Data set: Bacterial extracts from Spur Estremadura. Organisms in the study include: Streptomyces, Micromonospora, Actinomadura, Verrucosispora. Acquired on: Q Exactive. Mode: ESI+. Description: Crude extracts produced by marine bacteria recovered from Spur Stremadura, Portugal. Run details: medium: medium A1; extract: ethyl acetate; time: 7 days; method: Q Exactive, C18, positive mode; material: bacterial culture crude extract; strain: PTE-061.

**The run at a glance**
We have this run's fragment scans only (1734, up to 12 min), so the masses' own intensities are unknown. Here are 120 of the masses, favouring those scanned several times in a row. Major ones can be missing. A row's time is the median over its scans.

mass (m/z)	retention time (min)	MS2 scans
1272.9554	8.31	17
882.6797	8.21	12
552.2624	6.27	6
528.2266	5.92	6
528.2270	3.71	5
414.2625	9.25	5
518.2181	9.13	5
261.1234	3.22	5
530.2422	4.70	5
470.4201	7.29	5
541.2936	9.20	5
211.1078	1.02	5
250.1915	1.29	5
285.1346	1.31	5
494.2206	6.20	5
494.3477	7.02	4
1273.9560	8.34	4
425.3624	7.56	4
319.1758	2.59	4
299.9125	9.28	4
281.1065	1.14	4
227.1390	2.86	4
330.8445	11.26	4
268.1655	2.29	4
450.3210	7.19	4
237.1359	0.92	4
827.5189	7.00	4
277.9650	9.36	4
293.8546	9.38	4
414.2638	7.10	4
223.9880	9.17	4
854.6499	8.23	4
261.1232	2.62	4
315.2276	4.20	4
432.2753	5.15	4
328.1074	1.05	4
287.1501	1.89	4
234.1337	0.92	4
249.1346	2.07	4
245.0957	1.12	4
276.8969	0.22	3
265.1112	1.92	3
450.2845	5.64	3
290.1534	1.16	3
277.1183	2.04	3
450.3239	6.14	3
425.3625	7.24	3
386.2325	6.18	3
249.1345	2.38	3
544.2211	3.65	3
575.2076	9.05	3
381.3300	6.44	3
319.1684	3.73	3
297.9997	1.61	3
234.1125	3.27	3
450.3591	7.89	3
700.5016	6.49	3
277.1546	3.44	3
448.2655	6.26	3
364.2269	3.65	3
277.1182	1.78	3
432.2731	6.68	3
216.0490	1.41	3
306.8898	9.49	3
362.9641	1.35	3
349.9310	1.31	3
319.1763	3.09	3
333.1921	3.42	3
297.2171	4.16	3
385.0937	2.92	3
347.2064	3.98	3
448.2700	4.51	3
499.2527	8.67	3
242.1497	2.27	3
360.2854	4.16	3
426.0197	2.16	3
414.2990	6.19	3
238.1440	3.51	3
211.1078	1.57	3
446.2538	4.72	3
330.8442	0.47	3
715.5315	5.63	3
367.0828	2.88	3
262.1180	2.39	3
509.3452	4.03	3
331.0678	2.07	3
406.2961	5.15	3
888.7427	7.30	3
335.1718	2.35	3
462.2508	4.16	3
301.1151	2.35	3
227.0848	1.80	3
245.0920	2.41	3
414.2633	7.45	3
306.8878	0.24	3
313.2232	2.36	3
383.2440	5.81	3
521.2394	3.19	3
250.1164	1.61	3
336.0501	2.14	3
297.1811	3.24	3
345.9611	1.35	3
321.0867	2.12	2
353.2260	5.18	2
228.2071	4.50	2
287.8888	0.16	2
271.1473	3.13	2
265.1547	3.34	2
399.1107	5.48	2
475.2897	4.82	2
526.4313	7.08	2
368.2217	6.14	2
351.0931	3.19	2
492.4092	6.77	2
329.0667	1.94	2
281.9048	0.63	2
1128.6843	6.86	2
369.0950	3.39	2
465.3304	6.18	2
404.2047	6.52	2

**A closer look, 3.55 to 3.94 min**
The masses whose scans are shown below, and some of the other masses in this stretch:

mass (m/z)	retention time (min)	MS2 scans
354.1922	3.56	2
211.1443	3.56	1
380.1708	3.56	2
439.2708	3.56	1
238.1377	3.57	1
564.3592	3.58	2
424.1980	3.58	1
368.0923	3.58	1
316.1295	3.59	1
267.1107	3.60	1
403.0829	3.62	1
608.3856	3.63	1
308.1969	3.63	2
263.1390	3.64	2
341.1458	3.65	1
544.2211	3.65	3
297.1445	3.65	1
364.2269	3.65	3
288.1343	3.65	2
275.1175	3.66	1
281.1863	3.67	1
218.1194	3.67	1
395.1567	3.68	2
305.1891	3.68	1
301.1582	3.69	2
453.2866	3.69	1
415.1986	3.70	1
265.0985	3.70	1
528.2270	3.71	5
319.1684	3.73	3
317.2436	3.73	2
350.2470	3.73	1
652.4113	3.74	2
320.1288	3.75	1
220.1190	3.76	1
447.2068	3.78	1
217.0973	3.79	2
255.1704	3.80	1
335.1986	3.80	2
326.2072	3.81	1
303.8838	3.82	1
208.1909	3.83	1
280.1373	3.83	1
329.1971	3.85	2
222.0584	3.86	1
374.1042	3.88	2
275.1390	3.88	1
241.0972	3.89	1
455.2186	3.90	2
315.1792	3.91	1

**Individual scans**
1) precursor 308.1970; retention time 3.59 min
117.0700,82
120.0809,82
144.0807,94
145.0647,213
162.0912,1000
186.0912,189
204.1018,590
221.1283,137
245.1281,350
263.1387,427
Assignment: Ion formula probably C16H26N3O3+. Another ion of the same compound would help confirm this.
Peak formulas, by exact mass: 263.1387 C14H19N2O3+ (C2H7N lost); 245.1281 C14H17N2O2+; 221.1283 C12H17N2O2+ (C4H9NO lost); 204.1018 C12H14NO2+; 162.0912 C10H12NO+; 145.0647 C10H9O+; 144.0807 C10H10N+; 120.0809 C8H10N+; 117.0700 C9H9+

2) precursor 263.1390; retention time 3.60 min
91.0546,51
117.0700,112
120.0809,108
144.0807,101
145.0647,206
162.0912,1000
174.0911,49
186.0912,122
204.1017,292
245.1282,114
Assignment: Ion formula C14H19N2O3+; adduct and structure open. Class: Carboxylic acids and derivatives.
Peak formulas, by exact mass: 245.1282 C14H17N2O2+ (H2O lost); 204.1017 C12H14NO2+ (C2H5NO lost); 186.0912 C12H12NO+ (C2H7NO2 lost); 174.0911 C11H12NO+ (C3H7NO2 lost); 162.0912 C10H12NO+; 145.0647 C10H9O+; 144.0807 C10H10N+; 120.0809 C8H10N+; 117.0700 C9H9+; 91.0546 C7H7+

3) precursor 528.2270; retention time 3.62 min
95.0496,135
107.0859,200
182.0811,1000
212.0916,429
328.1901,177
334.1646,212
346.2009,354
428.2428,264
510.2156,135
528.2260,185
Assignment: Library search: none. Tentative formulas, best first: C25H40NO7P2+, score 0.71; C25H38NO9S+, score 0.24. Top candidate: [M+H]+ of C25H39NO7P2. Under C25H40NO7P2+: assigned product ions: 510.2156 C25H38NO6P2+, 346.2009 C20H28NO4+, 328.1901 C20H26NO3+, 212.0916 C10H14NO4+, 182.0811 C9H12NO3+, 107.0859 C8H11+, 95.0496 C6H7O+. Mass differences fit H2O to 510.2156.

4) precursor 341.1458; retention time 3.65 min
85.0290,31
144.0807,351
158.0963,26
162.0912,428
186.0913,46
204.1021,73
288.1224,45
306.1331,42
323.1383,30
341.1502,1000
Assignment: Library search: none. Tentative formulas, best first: C14H21N4O6+, score 0.47. Small ions: 158.0963 C11H12N+, 144.0807 C10H10N+, 85.0290 C4H5O2+.

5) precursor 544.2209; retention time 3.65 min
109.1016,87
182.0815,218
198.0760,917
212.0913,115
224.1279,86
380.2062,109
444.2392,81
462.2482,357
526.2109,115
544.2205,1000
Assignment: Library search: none. Tentative formulas, best first: C25H38NO10S+, score 0.81. Top candidate: [M+H]+ of C25H37NO10S. Under C25H38NO10S+: peaks explained: 526.2109 C25H36NO9S+, 462.2482 C25H36NO7+, 444.2392 C25H34NO6+, 224.1279 C12H18NO3+, 212.0913 C10H14NO4+, 198.0760 C9H12NO4+, 182.0815 C9H12NO3+, 109.1016 C8H13+. Mass differences fit H2O to 526.2109.

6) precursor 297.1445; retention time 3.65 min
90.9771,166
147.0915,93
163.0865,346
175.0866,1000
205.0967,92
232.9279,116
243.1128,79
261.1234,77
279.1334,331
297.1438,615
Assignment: C14H21N2O5+; most likely C14H20N2O5 as [M+H]+. No structure assigned. Class: Benzimidazoles.
Possible structures for C14H20N2O5 [M+H]+ (probability): 16% Cc1cc2[nH]c(=O)n(CC(O)C(O)C(O)CO)c2cc1C (in silico); 84% none of these
Peak formulas, by exact mass: 297.1438 precursor; 279.1334 C14H19N2O4+ (H2O lost); 261.1234 C14H17N2O3+ (2 H2O lost); 243.1128 C14H15N2O2+ (3 H2O lost); 205.0967 C11H13N2O2+ (C3H8O3 lost); 175.0866 C10H11N2O+; 163.0865 C9H11N2O+; 147.0915 C9H11N2+

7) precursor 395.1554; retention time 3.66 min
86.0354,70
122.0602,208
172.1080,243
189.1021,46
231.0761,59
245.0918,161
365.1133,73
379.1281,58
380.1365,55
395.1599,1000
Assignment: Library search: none. Formula: undetermined. Small ions: 172.1080 C7H14N3O2+, 122.0602 C7H8NO+.

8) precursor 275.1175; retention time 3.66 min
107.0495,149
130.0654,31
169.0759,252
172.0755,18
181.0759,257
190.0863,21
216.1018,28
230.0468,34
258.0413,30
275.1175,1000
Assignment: C18H15N2O+; most likely C18H14N2O as [M+H]+. No structure assigned.
Possible structures for C18H14N2O [M+H]+ (probability): 8% 4-[(2-hydroxyphenyl)methylamino]naphthalene-1-carbonitrile, N#Cc1ccc(NCc2ccccc2O)c2ccccc12; 7% Marinoquinoline D, Oc1ccc(Cc2nc3ccccc3c3cc[nH]c23)cc1; 85% none of these
Peak formulas, by exact mass: 275.1175 precursor; 181.0759 C12H9N2+ (C6H6O lost); 172.0755 C11H10NO+; 169.0759 C11H9N2+; 130.0654 C9H8N+; 107.0495 C7H7O+

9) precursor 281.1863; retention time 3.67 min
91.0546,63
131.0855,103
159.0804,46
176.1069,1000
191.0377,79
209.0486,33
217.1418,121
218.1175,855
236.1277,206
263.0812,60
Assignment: Ion formula probably C15H25N2O3+.
Peak formulas, by exact mass: 236.1277 C13H18NO3+ (C2H7N lost); 218.1175 C13H16NO2+; 176.1069 C11H14NO+; 131.0855 C10H11+; 91.0546 C7H7+

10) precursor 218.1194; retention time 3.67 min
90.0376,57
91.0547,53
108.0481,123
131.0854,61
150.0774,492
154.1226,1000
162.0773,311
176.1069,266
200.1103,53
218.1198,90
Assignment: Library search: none. Formula: undetermined. Small ions: 154.1226 C9H16NO+, 131.0854 C10H11+, 91.0547 C7H7+.

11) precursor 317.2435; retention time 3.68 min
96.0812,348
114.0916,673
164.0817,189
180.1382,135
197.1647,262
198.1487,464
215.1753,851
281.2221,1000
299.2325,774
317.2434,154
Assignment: C16H33N2O4+; most likely C16H32N2O4 as [M+H]+. No structure assigned.
Peak formulas, by exact mass: 317.2434 precursor; 299.2325 C16H31N2O3+ (H2O lost); 281.2221 C16H29N2O2+ (2 H2O lost); 215.1753 C11H23N2O2+; 198.1487 C11H20NO2+; 197.1647 C11H21N2O+; 114.0916 C6H12NO+; 96.0812 C6H10N+

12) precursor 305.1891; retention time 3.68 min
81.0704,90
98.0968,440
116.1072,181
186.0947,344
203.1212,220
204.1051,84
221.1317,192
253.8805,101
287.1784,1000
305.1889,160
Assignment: C14H29N2O3S+; most likely C14H28N2O3S as [M+H]+. No structure assigned.
Peak formulas, by exact mass: 305.1889 precursor; 287.1784 C14H27N2O2S+ (H2O lost); 221.1317 C9H21N2O2S+ (C5H8O lost); 204.1051 C9H18NO2S+; 203.1212 C9H19N2OS+; 186.0947 C9H16NOS+; 116.1072 C6H14NO+; 98.0968 C6H12N+; 81.0704 C6H9+

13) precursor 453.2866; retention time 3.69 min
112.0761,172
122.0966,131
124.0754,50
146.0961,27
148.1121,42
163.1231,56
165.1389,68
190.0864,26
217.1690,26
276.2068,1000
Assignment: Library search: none. Tentative formulas, best first: C26H37N4O3+, score 0.18. Small ions: 165.1389 C10H17N2+, 163.1231 C10H15N2+, 122.0966 C8H12N+, 112.0761 C6H10NO+.

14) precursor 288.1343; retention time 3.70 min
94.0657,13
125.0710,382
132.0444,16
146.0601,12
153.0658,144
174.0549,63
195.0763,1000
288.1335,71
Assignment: Ion formula C15H18N3O3+; adduct and structure open.
Peak formulas, by exact mass: 288.1335 precursor; 195.0763 C9H11N2O3+ (C6H7N lost); 174.0549 C10H8NO2+; 153.0658 C7H9N2O2+; 125.0710 C6H9N2O+

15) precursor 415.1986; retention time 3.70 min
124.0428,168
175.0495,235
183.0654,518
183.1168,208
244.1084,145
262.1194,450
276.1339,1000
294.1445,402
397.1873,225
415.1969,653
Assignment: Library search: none. Tentative formulas, best first: C21H27N4O5+, score 0.16. Mass differences fit H2O to 397.1873.

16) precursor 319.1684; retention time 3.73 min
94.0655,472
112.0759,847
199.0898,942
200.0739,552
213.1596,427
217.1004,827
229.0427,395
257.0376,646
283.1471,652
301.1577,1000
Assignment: C14H27N2O4S+; most likely C14H26N2O4S as [M+H]+. No structure assigned.
Peak formulas, by exact mass: 301.1577 C14H25N2O3S+ (H2O lost); 283.1471 C14H23N2O2S+ (2 H2O lost); 217.1004 C9H17N2O2S+; 213.1596 C11H21N2O2+; 200.0739 C9H14NO2S+; 199.0898 C9H15N2OS+; 112.0759 C6H10NO+; 94.0655 C6H8N+

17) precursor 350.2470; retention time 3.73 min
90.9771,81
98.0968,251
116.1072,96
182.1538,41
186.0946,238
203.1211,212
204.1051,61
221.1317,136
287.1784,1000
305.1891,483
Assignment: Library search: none. Tentative formulas, best first: C24H32NO+, score 0.70. Top candidate: [M+H]+ of C24H31NO. Under C24H32NO+: fragment formulas: 305.1891 C22H25O+, 287.1784 C22H23+, 221.1317 C17H17+, 182.1538 C11H20NO+, 116.1072 C6H14NO+, 98.0968 C6H12N+. Mass differences fit C2H7N to 305.1891.

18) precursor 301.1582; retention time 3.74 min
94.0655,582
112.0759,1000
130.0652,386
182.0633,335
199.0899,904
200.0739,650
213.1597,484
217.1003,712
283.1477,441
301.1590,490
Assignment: Comes out with scan 16, and together they fit one molecule, C14H26N2O4S, as [M+H]+ there and [M+H-H2O]+ here. So this ion is probably C14H25N2O3S+.
Peak formulas, by exact mass: 301.1590 precursor; 283.1477 C14H23N2O2S+ (H2O lost); 217.1003 C9H17N2O2S+ (C5H8O lost); 213.1597 C11H21N2O2+ (C3H4OS lost); 200.0739 C9H14NO2S+; 199.0899 C9H15N2OS+; 182.0633 C9H12NOS+; 130.0652 C9H8N+; 112.0759 C6H10NO+; 94.0655 C6H8N+

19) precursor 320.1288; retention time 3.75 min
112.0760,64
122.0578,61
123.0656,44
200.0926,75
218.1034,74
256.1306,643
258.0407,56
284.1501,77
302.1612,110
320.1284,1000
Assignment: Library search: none. Formula: undetermined. Small ions: 112.0760 C6H10NO+.

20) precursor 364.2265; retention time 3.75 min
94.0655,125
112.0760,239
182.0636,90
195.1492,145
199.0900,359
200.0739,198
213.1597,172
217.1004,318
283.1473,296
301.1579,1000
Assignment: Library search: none. Tentative formulas, best first: C16H34N3O4S+, score 0.12. Small ions: 112.0760 C6H10NO+, 94.0655 C6H8N+.

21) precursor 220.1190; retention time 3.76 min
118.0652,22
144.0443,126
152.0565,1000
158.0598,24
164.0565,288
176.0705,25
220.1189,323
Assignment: C10H14N5O+; most likely C10H13N5O as [M+H]+. No structure assigned.
Possible structures for C10H13N5O [M+H]+ (probability): 42% 8-oxo-isopentenyladenine, CC(C)=CCNc1ncnc2[nH]c(=O)[nH]c12; 18% 6-(3-methylbut-2-enylimino)-3,5-dihydropurin-2-one, CC(C)=CCN=C1NC(=O)NC2=NC=NC21; 40% none of these
Peak formulas, by exact mass: 220.1189 precursor; 164.0565 C6H6N5O+ (C4H8 lost); 152.0565 C5H6N5O+ (C5H8 lost)

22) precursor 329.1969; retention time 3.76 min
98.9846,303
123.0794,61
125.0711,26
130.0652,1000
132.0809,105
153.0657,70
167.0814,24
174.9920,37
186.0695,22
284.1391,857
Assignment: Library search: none. Formula: undetermined. Mass differences fit C2H7N to 284.1391. Small ions: 132.0809 C9H10N+, 130.0652 C9H8N+. Often a marker: 130.0652 (indole methylene); isomers are possible.

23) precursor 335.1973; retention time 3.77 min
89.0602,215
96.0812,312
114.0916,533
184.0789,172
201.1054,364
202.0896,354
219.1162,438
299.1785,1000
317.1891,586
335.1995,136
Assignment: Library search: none. Formula: undetermined. Small ions: 114.0916 C6H12NO+, 96.0812 C6H10N+, 89.0602 C4H9O2+. Often a marker: 89.0602 (polyethylene glycol unit); isomers are possible.

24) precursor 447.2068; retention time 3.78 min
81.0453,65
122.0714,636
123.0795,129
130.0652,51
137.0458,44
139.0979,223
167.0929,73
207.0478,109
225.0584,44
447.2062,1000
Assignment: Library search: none. Tentative formulas, best first: C22H31N4O4S+, score 0.12. Small ions: 167.0929 C7H11N4O+, 139.0979 C6H11N4+, 137.0458 C5H5N4O+, 130.0652 C9H8N+, 122.0714 C6H8N3+, 81.0453 C4H5N2+.

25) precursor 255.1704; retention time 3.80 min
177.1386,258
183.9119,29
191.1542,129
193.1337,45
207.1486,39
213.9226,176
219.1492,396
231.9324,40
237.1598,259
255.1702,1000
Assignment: C13H23N2O3+; most likely C13H22N2O3 as [M+H]+. No structure assigned. Class: Diazines.
Peak formulas, by exact mass: 255.1702 precursor; 237.1598 C13H21N2O2+ (H2O lost); 219.1492 C13H19N2O+ (2 H2O lost); 207.1486 C12H19N2O+ (CH4O2 lost); 193.1337 C11H17N2O+ (C2H6O2 lost); 191.1542 C12H19N2+ (CH2O2 + H2O lost); 177.1386 C11H17N2+ (C2H6O3 lost)

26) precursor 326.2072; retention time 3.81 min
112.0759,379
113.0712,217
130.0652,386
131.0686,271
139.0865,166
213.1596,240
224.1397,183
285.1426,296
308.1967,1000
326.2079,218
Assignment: Ion formula probably C16H28N3O4+.
Peak formulas, by exact mass: 326.2079 precursor; 308.1967 C16H26N3O3+ (H2O lost); 224.1397 C11H18N3O2+; 213.1596 C11H21N2O2+; 139.0865 C7H11N2O+; 130.0652 C9H8N+; 113.0712 C5H9N2O+; 112.0759 C6H10NO+

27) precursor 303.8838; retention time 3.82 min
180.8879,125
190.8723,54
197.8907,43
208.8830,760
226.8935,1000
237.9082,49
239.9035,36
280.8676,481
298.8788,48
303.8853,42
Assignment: Reads as inorganic or metal-containing ion.

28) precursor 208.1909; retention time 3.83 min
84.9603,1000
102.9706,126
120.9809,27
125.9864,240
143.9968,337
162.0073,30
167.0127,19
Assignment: Ion formula probably C10H26NO3+. This spectrum alone may not be enough to confirm it. Some main peaks are unassigned, so the spectrum may be mixed.

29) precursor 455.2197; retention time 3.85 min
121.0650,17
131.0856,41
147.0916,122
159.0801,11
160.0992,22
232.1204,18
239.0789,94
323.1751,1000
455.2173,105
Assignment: Ion formula probably C25H31N2O6+.
Peak formulas, by exact mass: 455.2173 precursor; 323.1751 C20H23N2O2+; 147.0916 C9H11N2+; 131.0856 C10H11+

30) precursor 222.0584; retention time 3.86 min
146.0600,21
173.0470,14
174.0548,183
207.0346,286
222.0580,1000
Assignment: C11H12NO2S+; most likely C11H11NO2S as [M+H]+. No structure assigned.
Peak formulas, by exact mass: 222.0580 precursor; 207.0346 C10H9NO2S+•; 174.0548 C10H8NO2+ (CH4S lost); 146.0600 C9H8NO+ (C2H4OS lost)

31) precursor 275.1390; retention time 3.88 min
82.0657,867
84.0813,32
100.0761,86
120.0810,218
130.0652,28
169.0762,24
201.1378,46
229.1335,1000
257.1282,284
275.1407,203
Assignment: C15H19N2O3+; most likely C15H18N2O3 as [M+H]+. No structure assigned. Class: Carboxylic acids and derivatives.
Peak formulas, by exact mass: 275.1407 precursor; 257.1282 C15H17N2O2+ (H2O lost); 229.1335 C14H17N2O+ (CH2O2 lost); 120.0810 C8H10N+; 100.0761 C5H10NO+; 82.0657 C5H8N+

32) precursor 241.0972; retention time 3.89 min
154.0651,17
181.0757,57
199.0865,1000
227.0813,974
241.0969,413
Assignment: C14H13N2O2+; most likely C14H12N2O2 as [M+H]+. No structure assigned.
Possible structures for C14H12N2O2 [M+H]+ (probability): 16% COC(=O)c1cc2c([nH]c3ccccc32)c(C)n1; 84% none of these
Peak formulas, by exact mass: 241.0969 precursor; 227.0813 C13H11N2O2+ (CH2 lost); 199.0865 C12H11N2O+ (C2H2O lost); 181.0757 C12H9N2+ (C2H4O2 lost)

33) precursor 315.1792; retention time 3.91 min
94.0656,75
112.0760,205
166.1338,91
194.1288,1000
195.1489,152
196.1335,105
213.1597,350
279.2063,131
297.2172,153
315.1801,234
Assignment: Ion formula probably C15H24N4NaO2+.
Peak formulas, by exact mass: 315.1801 precursor; 213.1597 C11H21N2O2+; 196.1335 C11H18NO2+; 195.1489 C11H19N2O+; 194.1288 C10H16N3O+; 166.1338 C9H16N3+; 112.0760 C6H10NO+; 94.0656 C6H8N+

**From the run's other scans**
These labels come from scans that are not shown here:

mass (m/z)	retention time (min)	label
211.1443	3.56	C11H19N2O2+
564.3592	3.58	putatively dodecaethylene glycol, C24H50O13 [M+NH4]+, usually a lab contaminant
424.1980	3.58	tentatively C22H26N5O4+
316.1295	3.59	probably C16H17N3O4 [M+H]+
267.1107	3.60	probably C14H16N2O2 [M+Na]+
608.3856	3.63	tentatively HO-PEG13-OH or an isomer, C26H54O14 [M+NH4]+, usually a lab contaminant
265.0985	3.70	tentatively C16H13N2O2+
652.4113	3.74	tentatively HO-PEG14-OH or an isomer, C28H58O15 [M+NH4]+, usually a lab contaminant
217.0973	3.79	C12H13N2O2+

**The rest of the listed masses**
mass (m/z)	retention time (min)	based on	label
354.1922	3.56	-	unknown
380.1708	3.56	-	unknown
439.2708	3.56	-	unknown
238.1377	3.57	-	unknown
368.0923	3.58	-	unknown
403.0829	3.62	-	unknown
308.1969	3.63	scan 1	tentatively C16H26N3O3+
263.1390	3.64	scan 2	C14H19N2O3+
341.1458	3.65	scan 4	unknown
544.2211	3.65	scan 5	unknown
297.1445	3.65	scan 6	probably C14H20N2O5 [M+H]+
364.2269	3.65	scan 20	unknown
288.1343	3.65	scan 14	C15H18N3O3+
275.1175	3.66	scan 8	probably C18H14N2O [M+H]+
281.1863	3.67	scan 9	tentatively C15H25N2O3+
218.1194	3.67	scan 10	unknown
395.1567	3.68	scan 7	unknown
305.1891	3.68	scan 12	probably C14H28N2O3S [M+H]+
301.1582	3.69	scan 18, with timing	probably [M+H-H2O]+ of the molecule that gives 319.1684 (C14H26N2O4S)
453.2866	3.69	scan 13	unknown
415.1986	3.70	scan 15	unknown
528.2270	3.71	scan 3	unknown
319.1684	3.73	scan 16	probably C14H26N2O4S [M+H]+
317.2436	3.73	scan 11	probably C16H32N2O4 [M+H]+
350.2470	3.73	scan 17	unknown
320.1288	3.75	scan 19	unknown
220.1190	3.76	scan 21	probably C10H13N5O [M+H]+
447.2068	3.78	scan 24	unknown
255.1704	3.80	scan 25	probably C13H22N2O3 [M+H]+
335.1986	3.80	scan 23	unknown
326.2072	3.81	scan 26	tentatively C16H28N3O4+
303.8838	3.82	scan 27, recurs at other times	probably an inorganic or metal-containing ion (perhaps background, or a peak's tail)
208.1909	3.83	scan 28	tentatively C10H26NO3+ (the spectrum may be mixed)
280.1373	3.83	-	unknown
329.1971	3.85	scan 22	unknown
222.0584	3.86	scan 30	probably C11H11NO2S [M+H]+
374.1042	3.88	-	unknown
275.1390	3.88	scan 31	probably C15H18N2O3 [M+H]+
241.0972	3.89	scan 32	probably C14H12N2O2 [M+H]+
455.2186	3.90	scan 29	tentatively C25H31N2O6+
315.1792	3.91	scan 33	tentatively C15H24N4NaO2+

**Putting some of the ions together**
- At 3.73 min, 2 masses probably come from one molecule, C14H26N2O4S: 319.1684 [M+H]+ and 301.1582 [M+H-H2O]+.